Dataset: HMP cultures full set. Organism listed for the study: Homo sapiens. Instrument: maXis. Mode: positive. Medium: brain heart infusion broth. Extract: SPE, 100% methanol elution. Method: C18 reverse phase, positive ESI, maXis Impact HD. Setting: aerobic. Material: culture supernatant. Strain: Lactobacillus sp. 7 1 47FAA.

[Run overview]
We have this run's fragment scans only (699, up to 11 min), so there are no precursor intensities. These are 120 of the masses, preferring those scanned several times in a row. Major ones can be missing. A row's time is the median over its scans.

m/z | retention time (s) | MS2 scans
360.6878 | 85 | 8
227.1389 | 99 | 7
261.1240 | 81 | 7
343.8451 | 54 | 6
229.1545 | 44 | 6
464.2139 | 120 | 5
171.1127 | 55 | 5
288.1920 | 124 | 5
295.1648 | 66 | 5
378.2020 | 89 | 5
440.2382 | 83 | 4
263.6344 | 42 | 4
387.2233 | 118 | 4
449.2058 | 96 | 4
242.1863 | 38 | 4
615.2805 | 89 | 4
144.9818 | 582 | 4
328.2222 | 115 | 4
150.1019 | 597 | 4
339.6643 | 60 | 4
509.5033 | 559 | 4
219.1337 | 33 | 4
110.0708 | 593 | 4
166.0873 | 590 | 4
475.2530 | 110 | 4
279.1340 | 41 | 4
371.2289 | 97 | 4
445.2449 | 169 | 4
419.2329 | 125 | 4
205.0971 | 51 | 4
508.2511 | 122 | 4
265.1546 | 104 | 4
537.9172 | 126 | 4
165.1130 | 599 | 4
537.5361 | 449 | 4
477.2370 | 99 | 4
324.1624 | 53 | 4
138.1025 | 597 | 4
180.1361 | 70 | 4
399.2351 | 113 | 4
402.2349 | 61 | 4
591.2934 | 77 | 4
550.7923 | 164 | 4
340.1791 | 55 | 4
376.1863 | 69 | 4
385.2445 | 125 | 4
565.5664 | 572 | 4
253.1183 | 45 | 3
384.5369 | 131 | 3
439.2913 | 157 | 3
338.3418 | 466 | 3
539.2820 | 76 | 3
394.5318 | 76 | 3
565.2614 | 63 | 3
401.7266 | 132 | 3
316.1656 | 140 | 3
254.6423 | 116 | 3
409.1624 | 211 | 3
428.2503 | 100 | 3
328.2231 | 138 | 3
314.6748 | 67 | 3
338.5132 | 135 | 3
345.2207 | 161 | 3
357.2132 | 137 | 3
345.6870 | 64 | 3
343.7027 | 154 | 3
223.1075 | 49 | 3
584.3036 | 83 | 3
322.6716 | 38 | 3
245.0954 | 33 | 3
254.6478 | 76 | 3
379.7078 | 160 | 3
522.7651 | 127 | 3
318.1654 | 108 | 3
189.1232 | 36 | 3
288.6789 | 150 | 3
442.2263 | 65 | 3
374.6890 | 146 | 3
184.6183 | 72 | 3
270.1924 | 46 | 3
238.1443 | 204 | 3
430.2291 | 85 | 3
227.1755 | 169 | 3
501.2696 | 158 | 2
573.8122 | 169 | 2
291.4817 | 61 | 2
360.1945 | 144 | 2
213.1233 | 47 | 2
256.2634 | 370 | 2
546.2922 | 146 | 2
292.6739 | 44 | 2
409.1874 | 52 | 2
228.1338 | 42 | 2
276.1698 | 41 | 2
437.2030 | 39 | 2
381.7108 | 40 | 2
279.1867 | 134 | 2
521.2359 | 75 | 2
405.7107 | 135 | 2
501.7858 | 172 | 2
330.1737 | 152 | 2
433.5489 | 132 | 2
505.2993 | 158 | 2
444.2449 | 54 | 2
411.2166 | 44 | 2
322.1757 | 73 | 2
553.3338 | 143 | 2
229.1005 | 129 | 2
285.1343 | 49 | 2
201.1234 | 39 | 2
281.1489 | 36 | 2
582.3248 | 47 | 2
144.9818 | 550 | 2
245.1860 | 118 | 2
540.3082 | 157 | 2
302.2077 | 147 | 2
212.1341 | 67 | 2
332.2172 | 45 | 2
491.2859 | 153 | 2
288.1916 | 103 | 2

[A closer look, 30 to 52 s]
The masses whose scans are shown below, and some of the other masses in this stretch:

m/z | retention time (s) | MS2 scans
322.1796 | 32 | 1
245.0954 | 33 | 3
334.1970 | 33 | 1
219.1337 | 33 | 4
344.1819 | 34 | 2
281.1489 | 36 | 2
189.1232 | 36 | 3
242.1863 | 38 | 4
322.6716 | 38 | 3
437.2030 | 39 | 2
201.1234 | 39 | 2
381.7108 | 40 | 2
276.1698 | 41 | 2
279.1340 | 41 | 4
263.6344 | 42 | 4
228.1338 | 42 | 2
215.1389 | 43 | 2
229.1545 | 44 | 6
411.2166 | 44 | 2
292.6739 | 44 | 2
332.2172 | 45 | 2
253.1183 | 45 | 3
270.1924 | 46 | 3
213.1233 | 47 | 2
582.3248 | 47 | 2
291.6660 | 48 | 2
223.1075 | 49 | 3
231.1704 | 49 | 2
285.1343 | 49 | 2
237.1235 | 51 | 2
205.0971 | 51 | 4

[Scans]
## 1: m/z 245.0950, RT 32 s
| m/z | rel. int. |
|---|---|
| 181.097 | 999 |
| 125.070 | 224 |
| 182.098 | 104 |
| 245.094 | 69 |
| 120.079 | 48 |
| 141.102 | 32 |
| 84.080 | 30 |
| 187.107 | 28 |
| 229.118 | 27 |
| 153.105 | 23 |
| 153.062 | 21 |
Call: Tentatively Cyclo(L-Pro-OMet), C[S+]([O-])CCC1NC(=O)C2CCCN2C1=O or a related isomer (C10H16N2O3S, [M+H]+). Likely class: Carboxylic acids and derivatives.
Peaks: 125.070 C6H9N2O+ | 181.097 C9H13N2O2+ (loss of CH4OS) | 245.094 C10H17N2O3S+ (precursor)

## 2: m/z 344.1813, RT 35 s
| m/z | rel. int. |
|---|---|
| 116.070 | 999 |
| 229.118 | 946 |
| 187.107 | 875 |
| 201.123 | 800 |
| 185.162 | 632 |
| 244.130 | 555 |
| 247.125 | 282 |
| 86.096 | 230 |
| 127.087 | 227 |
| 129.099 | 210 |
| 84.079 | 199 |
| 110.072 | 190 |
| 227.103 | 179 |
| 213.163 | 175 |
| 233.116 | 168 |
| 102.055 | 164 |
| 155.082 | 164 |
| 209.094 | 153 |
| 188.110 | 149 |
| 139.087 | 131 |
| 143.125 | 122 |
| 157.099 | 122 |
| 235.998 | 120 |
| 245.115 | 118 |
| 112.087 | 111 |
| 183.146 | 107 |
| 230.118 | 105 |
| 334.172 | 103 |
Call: Tentatively Glu-Val-Pro, CC(C)C(NC(=O)C(N)CCC(=O)O)C(=O)N1CCCC1C(=O)O or a related isomer (C15H25N3O6, [M+H]+).
Peaks: 86.096 C5H12N+ | 102.055 C4H8NO2+ | 112.087 C5H10N3+ | 116.070 C5H10NO2+ | 127.087 C6H11N2O+ | 139.087 C7H11N2O+ | 155.082 C7H11N2O2+ | 187.107 C8H15N2O3+ | 201.123 C9H17N2O3+ | 209.094 C13H11N3+• | 227.103 C10H15N2O4+ | 229.118 C10H17N2O4+ | 230.118 C14H16NO2+ | 233.116 C14H17O3+ | 245.115 C13H15N3O2+•
Chance of each structure for C15H25N3O6 [M+H]+: Glu-Val-Pro, CC(C)C(NC(=O)C(N)CCC(=O)O)C(=O)N1CCCC1C(=O)O, p=0.36 | Val-Glu-Pro, CC(C)C(N)C(=O)NC(CCC(=O)O)C(=O)N1CCCC1C(=O)O, p=0.03 | not listed, p=0.61

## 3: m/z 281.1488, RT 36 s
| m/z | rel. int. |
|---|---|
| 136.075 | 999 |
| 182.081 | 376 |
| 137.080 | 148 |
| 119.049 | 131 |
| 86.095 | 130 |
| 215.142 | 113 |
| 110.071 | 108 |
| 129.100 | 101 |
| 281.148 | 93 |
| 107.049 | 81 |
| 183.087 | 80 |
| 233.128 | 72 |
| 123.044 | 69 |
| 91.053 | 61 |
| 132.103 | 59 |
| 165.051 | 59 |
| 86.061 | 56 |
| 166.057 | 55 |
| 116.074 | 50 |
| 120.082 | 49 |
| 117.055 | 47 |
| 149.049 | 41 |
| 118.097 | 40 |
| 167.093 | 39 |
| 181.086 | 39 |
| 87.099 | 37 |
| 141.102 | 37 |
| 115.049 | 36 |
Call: C14H21N2O4+; most likely C14H20N2O4 as [M+H]+. No structure assigned. Likely class: Carboxylic acids and derivatives.
Peaks: 86.095 C5H12N+ | 91.053 C7H7+ | 107.049 C7H7O+ | 117.055 C5H9O3+ | 119.049 C8H7O+ | 123.044 C7H7O2+ | 136.075 C8H10NO+ | 182.081 C9H12NO3+ (loss of C5H9NO) | 233.128 C13H17N2O2+ (loss of CH4O2) | 281.148 C14H21N2O4+ (precursor)
Chance of each structure for C14H20N2O4 [M+H]+: 2-(5-aminopentanoylamino)-3-(4-hydroxyphenyl)propanoic acid, NCCCCC(=O)NC(Cc1ccc(O)cc1)C(=O)O, p=0.19 | 2-(4-aminopentanoylamino)-3-(4-hydroxyphenyl)propanoic acid, CC(N)CCC(=O)NC(Cc1ccc(O)cc1)C(=O)O, p=0.06 | CNCCCC(=O)NC(Cc1ccc(O)cc1)C(=O)O, p=0.04 | CC(C)(N)CC(=O)NC(Cc1ccc(O)cc1)C(=O)O, p=0.04 | CC(C)(CN)C(=O)NC(Cc1ccc(O)cc1)C(=O)O, p=0.04 | not listed, p=0.63

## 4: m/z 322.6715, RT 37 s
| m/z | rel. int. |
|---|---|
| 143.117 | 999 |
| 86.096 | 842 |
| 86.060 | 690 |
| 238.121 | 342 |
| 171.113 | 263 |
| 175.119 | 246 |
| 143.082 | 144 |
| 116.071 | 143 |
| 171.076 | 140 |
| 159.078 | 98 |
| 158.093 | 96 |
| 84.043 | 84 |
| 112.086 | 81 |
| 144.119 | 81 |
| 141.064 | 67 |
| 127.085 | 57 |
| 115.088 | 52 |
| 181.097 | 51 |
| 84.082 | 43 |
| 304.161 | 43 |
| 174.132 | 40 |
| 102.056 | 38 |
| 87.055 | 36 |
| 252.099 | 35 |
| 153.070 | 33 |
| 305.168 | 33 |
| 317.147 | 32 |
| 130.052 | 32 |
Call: Low-mass fragments fit 116.071 C5H10NO2+, 86.096 C5H12N+, 86.060 C4H8NO+. Commonly read as 86.096 (leucine or isoleucine immonium), though other structures fit.

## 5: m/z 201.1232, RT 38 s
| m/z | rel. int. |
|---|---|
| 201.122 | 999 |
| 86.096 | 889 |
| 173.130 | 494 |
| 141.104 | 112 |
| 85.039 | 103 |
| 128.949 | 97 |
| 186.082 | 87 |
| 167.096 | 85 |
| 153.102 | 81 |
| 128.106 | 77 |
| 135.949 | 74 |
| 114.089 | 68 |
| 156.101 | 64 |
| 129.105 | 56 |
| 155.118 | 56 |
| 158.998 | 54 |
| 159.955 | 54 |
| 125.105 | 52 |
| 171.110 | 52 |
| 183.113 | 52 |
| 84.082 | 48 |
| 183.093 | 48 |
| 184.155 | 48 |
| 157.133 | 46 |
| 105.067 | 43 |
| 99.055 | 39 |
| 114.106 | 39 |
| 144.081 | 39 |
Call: C9H17N2O3+; most likely C9H16N2O3 as [M+H]+. No structure assigned. Likely class: Carboxylic acids and derivatives.
Peaks: 84.082 C5H10N+ | 85.039 C3H5N2O+ | 86.096 C5H12N+ | 99.055 C4H7N2O+ | 128.106 C7H14NO+ (loss of C2H3NO2) | 153.102 C8H13N2O+ (loss of CH4O2) | 155.118 C8H15N2O+ (loss of CH2O2) | 156.101 C8H14NO2+ (loss of CH3NO) | 157.133 C8H17N2O+ (loss of CO2) | 183.113 C9H15N2O2+ (loss of H2O) | 201.122 C9H17N2O3+ (precursor)
Chance of each structure: CC(C)CC1N=C(O)C(CO)N=C1O as [M+H]+, p=0.31 | Cyclo-(Ile-Ser), CCC(C)C1NC(=O)C(CO)NC1=O as [M+H]+, p=0.14 | Serylleucine, CC(C)CC(NC(=O)C(N)CO)C(=O)O as [M+H-H2O]+, p=0.04 | not listed, p=0.51

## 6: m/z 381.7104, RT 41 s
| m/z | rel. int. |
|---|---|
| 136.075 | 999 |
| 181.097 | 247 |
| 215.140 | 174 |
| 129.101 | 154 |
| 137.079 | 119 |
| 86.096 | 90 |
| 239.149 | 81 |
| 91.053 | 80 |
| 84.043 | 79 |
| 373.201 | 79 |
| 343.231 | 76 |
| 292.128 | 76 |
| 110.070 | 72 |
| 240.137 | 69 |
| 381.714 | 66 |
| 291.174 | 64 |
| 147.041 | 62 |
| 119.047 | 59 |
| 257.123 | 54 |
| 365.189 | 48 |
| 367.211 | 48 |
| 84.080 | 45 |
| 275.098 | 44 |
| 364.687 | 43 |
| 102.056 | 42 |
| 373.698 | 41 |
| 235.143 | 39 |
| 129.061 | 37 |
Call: Low-mass fragments fit 91.053 C7H7+, 86.096 C5H12N+.

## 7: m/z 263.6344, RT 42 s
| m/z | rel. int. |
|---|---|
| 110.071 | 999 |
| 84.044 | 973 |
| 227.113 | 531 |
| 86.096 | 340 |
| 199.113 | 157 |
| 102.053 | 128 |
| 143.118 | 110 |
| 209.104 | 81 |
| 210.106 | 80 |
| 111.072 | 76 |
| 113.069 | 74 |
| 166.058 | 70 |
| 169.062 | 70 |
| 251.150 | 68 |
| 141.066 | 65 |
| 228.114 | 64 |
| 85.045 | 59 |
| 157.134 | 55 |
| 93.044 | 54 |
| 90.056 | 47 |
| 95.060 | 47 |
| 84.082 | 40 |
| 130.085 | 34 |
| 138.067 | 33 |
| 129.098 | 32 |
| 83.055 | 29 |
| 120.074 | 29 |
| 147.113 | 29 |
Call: Not annotated.

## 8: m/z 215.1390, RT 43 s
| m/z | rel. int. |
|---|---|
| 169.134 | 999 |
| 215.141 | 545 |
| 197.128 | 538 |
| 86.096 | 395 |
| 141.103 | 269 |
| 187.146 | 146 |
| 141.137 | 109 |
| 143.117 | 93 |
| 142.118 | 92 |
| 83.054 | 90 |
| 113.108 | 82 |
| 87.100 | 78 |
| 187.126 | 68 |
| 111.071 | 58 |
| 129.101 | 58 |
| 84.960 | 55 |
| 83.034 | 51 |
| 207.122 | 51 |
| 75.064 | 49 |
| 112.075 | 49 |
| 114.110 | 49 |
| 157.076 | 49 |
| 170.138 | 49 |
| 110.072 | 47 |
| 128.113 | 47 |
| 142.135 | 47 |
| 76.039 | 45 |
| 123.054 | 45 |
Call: Losses from the precursor: H2O to 197.128, CH2O2 to 169.134, C2H2O3 to 141.137, C5H7NO3 to 86.096. Tentative formulas, best first: C10H19N2O3+ 0.96. Top candidate: [M+H]+ of C10H18N2O3. Assuming C10H19N2O3+: fragment formulas: 197.128 C10H17N2O2+, 169.134 C9H17N2O+, 143.117 C7H15N2O+, 141.137 C8H17N2+, 141.103 C7H13N2O+, 129.101 C6H13N2O+, 113.108 C6H13N2+, 112.075 C6H10NO+, 86.096 C5H12N+, 76.039 C2H6NO2+.

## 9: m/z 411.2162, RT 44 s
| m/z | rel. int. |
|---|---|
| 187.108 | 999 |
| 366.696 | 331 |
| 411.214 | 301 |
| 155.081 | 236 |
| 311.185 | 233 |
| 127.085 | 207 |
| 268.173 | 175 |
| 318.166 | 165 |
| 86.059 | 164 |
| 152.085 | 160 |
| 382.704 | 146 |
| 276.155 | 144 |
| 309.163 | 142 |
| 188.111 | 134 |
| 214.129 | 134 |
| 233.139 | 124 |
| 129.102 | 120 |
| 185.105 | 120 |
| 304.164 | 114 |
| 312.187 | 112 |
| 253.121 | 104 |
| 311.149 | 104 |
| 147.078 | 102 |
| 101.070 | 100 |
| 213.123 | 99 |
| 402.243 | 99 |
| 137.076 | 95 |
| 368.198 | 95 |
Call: Low-mass fragments fit 101.070 C4H9N2O+, 86.059 C4H8NO+.

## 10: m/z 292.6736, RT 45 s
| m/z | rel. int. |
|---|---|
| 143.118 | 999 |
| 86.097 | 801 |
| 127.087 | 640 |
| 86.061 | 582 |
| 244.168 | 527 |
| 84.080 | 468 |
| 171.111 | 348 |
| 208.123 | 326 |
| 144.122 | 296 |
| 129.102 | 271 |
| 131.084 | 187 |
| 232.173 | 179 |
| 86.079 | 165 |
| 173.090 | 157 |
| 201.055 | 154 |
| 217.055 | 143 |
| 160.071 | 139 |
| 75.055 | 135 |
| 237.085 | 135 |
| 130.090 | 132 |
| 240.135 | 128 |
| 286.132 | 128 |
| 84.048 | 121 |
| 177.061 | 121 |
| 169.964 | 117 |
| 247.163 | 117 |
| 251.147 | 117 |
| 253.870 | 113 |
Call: Low-mass fragments fit 86.097 C5H12N+, 86.061 C4H8NO+, 84.080 C5H10N+, 75.055 C2H7N2O+. Commonly read as 86.097 (leucine or isoleucine immonium), 84.080 (lysine or pipecolate immonium), though other structures fit.

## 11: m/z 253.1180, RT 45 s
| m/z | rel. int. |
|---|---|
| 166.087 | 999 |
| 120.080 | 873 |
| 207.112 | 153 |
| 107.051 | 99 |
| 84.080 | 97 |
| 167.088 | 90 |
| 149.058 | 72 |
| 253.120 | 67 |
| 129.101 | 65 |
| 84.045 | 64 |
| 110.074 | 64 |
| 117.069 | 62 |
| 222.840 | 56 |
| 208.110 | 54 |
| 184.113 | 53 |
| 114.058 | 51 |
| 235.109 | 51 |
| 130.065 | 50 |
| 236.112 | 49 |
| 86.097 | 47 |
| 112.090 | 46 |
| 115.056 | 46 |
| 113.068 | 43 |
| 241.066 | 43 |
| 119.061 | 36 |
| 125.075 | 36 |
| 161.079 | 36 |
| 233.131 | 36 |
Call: Tentatively Ser-phe, NC(CO)C(=O)NC(Cc1ccccc1)C(=O)O or a related isomer (C12H16N2O4, [M+H]+). Likely class: Carboxylic acids and derivatives.
Peaks: 84.045 C4H6NO+ | 84.080 C5H10N+ | 86.097 C5H12N+ | 117.069 C9H9+ | 129.101 C6H13N2O+ | 130.065 C9H8N+ | 149.058 C9H9O2+ | 166.087 C9H12NO2+ (loss of C3H5NO2) | 207.112 C11H15N2O2+ (loss of CH2O2) | 253.120 C12H17N2O4+ (precursor)

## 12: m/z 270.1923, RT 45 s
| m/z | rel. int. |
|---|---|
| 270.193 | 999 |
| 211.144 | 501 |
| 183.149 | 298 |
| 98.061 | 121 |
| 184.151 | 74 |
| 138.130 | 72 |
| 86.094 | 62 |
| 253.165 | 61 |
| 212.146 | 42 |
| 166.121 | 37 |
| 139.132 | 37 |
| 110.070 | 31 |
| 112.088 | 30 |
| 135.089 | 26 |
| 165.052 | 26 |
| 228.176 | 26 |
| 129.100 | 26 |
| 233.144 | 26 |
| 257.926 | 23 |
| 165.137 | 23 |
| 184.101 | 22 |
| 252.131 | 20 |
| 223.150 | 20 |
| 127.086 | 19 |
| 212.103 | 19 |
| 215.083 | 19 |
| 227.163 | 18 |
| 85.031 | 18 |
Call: Tentatively cyclo(L-Leu-Arg), CC(C)CC1NC(=O)C(CCCNC(=N)N)NC1=O or a related isomer (C12H23N5O2, [M+H]+). Likely class: Carboxylic acids and derivatives.
Peaks: 98.061 C5H8NO+ | 110.070 C5H8N3+ | 165.137 C10H17N2+ | 183.149 C10H19N2O+ (loss of C2H5N3O) | 211.144 C11H19N2O2+ (loss of CH5N3) | 253.165 C12H21N4O2+ (loss of NH3) | 270.193 C12H24N5O2+ (precursor)

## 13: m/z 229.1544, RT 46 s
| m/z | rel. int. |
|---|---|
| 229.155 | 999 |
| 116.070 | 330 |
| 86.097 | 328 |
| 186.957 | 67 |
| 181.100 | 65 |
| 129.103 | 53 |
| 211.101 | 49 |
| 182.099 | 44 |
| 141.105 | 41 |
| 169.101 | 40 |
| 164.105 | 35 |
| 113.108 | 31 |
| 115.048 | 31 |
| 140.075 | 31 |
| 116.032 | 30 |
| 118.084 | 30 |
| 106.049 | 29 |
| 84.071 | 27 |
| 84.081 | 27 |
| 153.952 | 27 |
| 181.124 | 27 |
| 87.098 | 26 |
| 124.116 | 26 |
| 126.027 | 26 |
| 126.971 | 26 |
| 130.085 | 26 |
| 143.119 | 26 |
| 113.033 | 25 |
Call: C11H21N2O3+; most likely C11H20N2O3 as [M+H]+. No structure assigned. Likely class: Carboxylic acids and derivatives.
Peaks: 84.081 C5H10N+ | 86.097 C5H12N+ | 106.049 C3H8NO3+ | 113.108 C6H13N2+ | 116.070 C5H10NO2+ | 129.103 C6H13N2O+ | 130.085 C6H12NO2+ (loss of C5H9NO) | 229.155 C11H21N2O3+ (precursor)
Chance of each structure for C11H20N2O3 [M+H]+: Leucylproline, CC(C)CC(N)C(=O)N1CCCC1C(=O)O, p=0.10 | H-Ile-Pro-OH, CCC(C)C(N)C(=O)N1CCCC1C(=O)O, p=0.05 | not listed, p=0.85

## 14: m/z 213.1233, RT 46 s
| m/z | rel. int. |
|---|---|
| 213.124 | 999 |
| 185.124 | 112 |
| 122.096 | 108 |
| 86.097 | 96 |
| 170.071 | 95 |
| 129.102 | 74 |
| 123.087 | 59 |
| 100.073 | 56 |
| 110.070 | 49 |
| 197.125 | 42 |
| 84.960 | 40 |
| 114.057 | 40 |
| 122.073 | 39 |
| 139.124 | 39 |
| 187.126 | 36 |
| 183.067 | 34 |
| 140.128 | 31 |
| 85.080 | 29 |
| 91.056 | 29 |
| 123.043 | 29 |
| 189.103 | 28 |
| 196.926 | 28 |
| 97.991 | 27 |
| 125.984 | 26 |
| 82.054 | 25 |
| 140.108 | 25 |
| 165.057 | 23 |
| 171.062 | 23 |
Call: C10H17N2O3+; most likely C10H16N2O3 as [M+H]+. No structure assigned.

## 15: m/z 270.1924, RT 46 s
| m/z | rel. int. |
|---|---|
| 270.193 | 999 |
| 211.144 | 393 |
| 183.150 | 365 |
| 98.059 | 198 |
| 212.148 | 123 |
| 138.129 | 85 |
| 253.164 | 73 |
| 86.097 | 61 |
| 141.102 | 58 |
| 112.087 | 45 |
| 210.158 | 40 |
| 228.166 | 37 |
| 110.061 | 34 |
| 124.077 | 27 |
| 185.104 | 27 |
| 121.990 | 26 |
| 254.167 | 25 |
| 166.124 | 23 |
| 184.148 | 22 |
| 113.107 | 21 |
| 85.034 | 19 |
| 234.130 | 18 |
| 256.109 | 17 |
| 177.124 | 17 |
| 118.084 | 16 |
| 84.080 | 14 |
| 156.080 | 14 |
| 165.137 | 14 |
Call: Tentatively cyclo(L-Leu-Arg), CC(C)CC1NC(=O)C(CCCNC(=N)N)NC1=O or a related isomer (C12H23N5O2, [M+H]+). Likely class: Carboxylic acids and derivatives.
Peaks: 86.097 C5H12N+ | 98.059 C5H8NO+ | 112.087 C5H10N3+ | 113.107 C6H13N2+ | 141.102 C7H13N2O+ | 183.150 C10H19N2O+ (loss of C2H5N3O) | 185.104 C7H13N4O2+ (loss of C5H11N) | 210.158 C11H20N3O+ (loss of CH4N2O) | 211.144 C11H19N2O2+ (loss of CH5N3) | 253.164 C12H21N4O2+ (loss of NH3) | 270.193 C12H24N5O2+ (precursor)
Chance of each structure for C12H23N5O2 [M+H]+: cyclo(L-Leu-Arg), CC(C)CC1NC(=O)C(CCCNC(=N)N)NC1=O, p=0.44 | CCC(C)C1NC(=O)C(CCCNC(=N)N)NC1=O (in silico), p=0.07 | not listed, p=0.49

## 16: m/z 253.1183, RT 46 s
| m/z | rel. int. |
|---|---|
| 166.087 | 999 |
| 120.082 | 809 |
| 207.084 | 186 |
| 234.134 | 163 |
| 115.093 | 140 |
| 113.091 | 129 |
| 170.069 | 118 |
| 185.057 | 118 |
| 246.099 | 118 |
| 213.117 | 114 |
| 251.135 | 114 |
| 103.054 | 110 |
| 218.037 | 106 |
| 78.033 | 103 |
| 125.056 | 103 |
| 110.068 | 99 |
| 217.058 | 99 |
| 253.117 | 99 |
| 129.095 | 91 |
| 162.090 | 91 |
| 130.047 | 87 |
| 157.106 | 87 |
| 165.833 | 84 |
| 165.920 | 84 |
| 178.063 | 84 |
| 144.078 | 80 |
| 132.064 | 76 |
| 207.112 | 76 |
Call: Tentatively Ser-phe, NC(CO)C(=O)NC(Cc1ccccc1)C(=O)O or a related isomer (C12H16N2O4, [M+H]+).

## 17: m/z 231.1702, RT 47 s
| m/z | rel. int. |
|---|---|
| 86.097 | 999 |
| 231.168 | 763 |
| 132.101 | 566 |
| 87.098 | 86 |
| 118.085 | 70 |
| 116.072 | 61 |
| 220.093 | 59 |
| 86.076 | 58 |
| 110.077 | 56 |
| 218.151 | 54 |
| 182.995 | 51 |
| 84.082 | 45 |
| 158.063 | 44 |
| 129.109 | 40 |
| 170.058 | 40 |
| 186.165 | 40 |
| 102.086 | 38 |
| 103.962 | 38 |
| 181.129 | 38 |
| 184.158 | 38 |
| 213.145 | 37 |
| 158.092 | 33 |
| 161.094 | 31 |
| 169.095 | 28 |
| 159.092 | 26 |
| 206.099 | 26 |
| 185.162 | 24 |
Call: C11H23N2O3+; most likely C11H22N2O3 as [M+H]+. No structure assigned. Likely class: Carboxylic acids and derivatives. This scan alone may not settle the call.
Peaks: 84.082 C5H10N+ | 86.097 C5H12N+ | 118.085 C5H12NO2+ | 132.101 C6H14NO2+ (loss of C5H9NO) | 231.168 C11H23N2O3+ (precursor)

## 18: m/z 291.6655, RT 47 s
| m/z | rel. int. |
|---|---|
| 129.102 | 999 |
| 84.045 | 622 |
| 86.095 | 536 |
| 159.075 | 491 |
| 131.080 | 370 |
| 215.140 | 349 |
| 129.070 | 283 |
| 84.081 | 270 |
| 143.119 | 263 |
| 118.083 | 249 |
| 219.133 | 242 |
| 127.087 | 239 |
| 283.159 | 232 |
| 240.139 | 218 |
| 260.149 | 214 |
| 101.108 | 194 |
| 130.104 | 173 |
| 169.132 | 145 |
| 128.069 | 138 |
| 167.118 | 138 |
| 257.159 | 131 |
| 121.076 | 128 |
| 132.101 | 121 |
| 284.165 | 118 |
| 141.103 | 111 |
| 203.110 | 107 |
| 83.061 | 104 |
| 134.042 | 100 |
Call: Low-mass fragments fit 86.095 C5H12N+, 84.081 C5H10N+, 83.061 C4H7N2+. Commonly read as 86.095 (leucine or isoleucine immonium), 84.081 (lysine or pipecolate immonium), though other structures fit.

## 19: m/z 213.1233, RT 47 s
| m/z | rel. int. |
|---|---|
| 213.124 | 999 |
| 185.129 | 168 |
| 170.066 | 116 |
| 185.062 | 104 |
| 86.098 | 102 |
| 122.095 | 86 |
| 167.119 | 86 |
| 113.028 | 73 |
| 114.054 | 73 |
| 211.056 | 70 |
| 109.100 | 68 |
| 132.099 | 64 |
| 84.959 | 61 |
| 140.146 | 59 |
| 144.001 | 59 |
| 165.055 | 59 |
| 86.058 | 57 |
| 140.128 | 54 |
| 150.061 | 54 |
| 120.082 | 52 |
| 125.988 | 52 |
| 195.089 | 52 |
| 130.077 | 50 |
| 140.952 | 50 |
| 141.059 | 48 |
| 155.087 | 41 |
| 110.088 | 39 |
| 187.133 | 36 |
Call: Tentative composition C10H17N2O3+.

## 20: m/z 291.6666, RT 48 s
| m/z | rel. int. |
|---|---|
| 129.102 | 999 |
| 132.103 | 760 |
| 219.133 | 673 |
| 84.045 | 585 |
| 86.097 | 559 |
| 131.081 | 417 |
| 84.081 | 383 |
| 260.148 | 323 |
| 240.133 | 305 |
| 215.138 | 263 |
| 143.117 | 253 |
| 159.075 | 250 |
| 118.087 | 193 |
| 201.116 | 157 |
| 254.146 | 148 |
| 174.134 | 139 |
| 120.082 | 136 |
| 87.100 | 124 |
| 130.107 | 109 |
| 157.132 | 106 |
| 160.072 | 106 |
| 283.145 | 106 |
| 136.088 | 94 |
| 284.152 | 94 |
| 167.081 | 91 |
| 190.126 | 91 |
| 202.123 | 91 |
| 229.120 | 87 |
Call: Low-mass fragments fit 86.097 C5H12N+, 84.081 C5H10N+, 84.045 C4H6NO+. Commonly read as 86.097 (leucine or isoleucine immonium), 84.081 (lysine or pipecolate immonium), 84.045 (glutamate or glutamine fragment), though other structures fit.

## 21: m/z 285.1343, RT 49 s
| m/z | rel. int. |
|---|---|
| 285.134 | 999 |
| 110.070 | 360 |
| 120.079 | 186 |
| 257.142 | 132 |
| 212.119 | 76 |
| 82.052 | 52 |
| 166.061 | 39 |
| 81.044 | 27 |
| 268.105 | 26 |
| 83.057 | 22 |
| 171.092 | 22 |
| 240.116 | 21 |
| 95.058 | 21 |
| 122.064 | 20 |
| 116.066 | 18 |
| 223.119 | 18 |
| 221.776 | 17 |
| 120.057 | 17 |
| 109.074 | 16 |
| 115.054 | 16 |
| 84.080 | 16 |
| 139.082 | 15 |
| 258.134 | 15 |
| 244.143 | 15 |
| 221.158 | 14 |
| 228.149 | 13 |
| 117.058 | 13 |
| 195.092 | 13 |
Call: Tentatively CYCLO(-HIS-PHE), O=C1NC(Cc2cnc[nH]2)C(=O)NC1Cc1ccccc1 or a related isomer (C15H16N4O2, [M+H]+). Likely class: Carboxylic acids and derivatives.
Peaks: 81.044 C4H5N2+ | 84.080 C5H10N+ | 110.070 C5H8N3+ | 115.054 C9H7+ | 166.061 C7H8N3O2+ | 171.092 C11H11N2+ | 212.119 C13H14N3+ (loss of C2H3NO2) | 285.134 C15H17N4O2+ (precursor)

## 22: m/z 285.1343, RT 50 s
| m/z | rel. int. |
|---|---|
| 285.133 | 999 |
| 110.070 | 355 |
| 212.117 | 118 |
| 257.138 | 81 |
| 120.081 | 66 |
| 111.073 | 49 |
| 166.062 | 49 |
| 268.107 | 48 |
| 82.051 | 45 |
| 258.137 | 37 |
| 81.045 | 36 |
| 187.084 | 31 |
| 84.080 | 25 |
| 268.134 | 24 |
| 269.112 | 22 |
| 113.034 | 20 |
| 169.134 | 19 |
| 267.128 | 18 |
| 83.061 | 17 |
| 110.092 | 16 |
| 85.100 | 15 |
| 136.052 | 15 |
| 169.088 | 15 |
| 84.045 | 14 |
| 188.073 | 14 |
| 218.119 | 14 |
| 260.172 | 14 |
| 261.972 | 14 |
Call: Tentatively CYCLO(-HIS-PHE), O=C1NC(Cc2cnc[nH]2)C(=O)NC1Cc1ccccc1 or a related isomer (C15H16N4O2, [M+H]+). Likely class: Carboxylic acids and derivatives.
Peaks: 81.045 C4H5N2+ | 83.061 C4H7N2+ | 84.045 C4H6NO+ | 84.080 C5H10N+ | 110.070 C5H8N3+ | 113.034 C4H5N2O2+ | 166.062 C7H8N3O2+ | 212.117 C13H14N3+ (loss of C2H3NO2) | 257.138 C14H17N4O+ (loss of CO) | 268.107 C15H14N3O2+ (loss of NH3) | 285.133 C15H17N4O2+ (precursor)

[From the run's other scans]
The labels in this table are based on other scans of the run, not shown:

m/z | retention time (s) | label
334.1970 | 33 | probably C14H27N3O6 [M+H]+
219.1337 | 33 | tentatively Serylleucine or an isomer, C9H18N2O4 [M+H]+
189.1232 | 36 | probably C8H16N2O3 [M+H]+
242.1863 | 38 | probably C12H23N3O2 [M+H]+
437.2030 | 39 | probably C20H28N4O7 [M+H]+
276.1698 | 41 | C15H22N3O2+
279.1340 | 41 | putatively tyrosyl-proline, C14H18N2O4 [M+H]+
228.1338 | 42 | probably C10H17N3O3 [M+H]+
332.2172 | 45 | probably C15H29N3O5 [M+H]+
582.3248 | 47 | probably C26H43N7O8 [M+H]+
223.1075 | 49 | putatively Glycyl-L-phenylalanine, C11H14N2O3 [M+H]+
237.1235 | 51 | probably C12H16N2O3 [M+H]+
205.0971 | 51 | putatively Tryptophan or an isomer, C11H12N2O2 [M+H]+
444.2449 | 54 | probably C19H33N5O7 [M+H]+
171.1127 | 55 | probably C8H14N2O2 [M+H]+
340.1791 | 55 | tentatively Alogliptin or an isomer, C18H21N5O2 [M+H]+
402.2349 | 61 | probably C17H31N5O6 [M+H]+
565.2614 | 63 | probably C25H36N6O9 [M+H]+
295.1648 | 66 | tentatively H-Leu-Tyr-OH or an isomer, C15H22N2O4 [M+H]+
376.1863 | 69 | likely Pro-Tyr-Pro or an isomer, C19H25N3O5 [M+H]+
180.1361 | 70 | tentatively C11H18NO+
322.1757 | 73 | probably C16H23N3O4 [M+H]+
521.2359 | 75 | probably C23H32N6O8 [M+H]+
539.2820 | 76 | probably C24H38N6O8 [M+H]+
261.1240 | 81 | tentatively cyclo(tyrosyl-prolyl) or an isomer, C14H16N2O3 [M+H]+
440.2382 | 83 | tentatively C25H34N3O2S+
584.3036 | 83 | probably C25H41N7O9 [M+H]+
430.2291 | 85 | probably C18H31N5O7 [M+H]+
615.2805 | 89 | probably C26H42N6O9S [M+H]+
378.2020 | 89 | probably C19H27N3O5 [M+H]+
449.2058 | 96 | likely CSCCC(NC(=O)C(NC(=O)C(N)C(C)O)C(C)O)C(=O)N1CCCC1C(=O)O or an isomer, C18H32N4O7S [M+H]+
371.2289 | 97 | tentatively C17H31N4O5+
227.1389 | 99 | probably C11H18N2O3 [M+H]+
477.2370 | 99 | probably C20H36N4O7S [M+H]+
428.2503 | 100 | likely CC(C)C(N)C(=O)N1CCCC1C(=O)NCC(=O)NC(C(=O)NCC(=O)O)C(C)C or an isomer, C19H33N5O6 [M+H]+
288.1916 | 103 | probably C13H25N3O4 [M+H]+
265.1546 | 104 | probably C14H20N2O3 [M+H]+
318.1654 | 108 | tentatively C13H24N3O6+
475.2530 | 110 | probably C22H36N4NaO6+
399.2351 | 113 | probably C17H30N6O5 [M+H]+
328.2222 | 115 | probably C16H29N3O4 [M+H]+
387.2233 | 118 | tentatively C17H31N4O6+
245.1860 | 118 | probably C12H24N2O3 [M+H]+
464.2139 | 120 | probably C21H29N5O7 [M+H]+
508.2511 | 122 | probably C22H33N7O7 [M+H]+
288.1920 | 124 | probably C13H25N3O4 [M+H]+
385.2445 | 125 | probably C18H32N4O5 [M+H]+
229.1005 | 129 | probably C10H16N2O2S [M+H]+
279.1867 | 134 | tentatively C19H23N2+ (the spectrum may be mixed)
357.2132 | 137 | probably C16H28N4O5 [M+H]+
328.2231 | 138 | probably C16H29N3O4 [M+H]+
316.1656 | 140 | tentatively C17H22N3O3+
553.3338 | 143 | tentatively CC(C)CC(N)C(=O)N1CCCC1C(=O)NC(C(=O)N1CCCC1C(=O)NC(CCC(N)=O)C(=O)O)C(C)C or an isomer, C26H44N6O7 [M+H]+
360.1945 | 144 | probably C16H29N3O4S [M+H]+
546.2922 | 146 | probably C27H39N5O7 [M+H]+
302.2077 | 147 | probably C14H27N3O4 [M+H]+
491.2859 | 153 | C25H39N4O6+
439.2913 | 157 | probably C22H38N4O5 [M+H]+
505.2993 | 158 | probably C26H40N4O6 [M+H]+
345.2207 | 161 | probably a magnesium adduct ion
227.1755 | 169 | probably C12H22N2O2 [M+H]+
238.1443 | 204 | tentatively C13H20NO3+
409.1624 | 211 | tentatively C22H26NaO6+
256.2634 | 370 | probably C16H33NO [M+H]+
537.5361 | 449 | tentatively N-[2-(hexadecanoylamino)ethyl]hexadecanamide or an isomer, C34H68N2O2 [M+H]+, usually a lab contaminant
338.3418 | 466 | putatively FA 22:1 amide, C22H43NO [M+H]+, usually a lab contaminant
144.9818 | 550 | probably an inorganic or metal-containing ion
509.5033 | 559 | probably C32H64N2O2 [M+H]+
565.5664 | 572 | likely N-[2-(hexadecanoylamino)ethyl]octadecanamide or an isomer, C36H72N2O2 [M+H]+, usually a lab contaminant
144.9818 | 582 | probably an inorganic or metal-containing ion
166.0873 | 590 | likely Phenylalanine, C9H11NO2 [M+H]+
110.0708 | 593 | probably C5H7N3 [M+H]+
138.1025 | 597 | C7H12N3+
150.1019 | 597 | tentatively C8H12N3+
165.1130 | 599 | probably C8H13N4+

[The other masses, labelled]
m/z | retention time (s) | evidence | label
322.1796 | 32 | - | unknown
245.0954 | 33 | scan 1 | tentatively Cyclo(L-Pro-OMet) or an isomer, C10H16N2O3S [M+H]+
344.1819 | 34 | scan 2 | tentatively Glu-Val-Pro or an isomer, C15H25N3O6 [M+H]+
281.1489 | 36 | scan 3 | probably C14H20N2O4 [M+H]+
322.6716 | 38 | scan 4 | unknown
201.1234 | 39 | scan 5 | probably C9H16N2O3 [M+H]+
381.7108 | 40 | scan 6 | unknown
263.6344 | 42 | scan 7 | unknown
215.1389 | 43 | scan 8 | unknown
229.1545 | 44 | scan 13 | probably C11H20N2O3 [M+H]+
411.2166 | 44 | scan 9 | unknown
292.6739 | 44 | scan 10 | unknown
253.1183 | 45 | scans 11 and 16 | tentatively Ser-phe or an isomer, C12H16N2O4 [M+H]+
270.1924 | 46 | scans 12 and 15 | tentatively cyclo(L-Leu-Arg) or an isomer, C12H23N5O2 [M+H]+
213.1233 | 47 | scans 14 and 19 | probably C10H16N2O3 [M+H]+
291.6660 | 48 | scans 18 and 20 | unknown
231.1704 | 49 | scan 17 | probably C11H22N2O3 [M+H]+
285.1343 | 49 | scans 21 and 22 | tentatively CYCLO(-HIS-PHE) or an isomer, C15H16N4O2 [M+H]+
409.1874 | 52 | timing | probably [2M+H]+ of the molecule that gives 205.0971 (putatively Tryptophan or an isomer)
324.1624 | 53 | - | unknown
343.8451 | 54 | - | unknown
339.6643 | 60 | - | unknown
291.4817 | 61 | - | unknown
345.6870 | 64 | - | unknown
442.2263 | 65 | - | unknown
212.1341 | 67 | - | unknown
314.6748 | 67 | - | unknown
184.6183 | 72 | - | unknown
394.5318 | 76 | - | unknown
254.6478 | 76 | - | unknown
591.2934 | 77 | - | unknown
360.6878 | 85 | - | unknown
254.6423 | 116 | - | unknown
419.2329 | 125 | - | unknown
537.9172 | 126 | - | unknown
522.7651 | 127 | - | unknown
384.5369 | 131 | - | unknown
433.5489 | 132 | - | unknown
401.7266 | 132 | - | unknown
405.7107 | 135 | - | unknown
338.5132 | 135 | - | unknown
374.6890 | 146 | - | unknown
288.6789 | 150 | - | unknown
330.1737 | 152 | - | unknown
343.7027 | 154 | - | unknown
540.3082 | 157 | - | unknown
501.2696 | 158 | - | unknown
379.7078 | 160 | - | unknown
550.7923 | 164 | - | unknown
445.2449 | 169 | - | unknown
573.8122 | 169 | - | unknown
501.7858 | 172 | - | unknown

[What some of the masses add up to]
- At 51 s, 2 masses probably come from one molecule, putatively Tryptophan or an isomer (C11H12N2O2): 205.0971 [M+H]+ and 409.1874 [2M+H]+.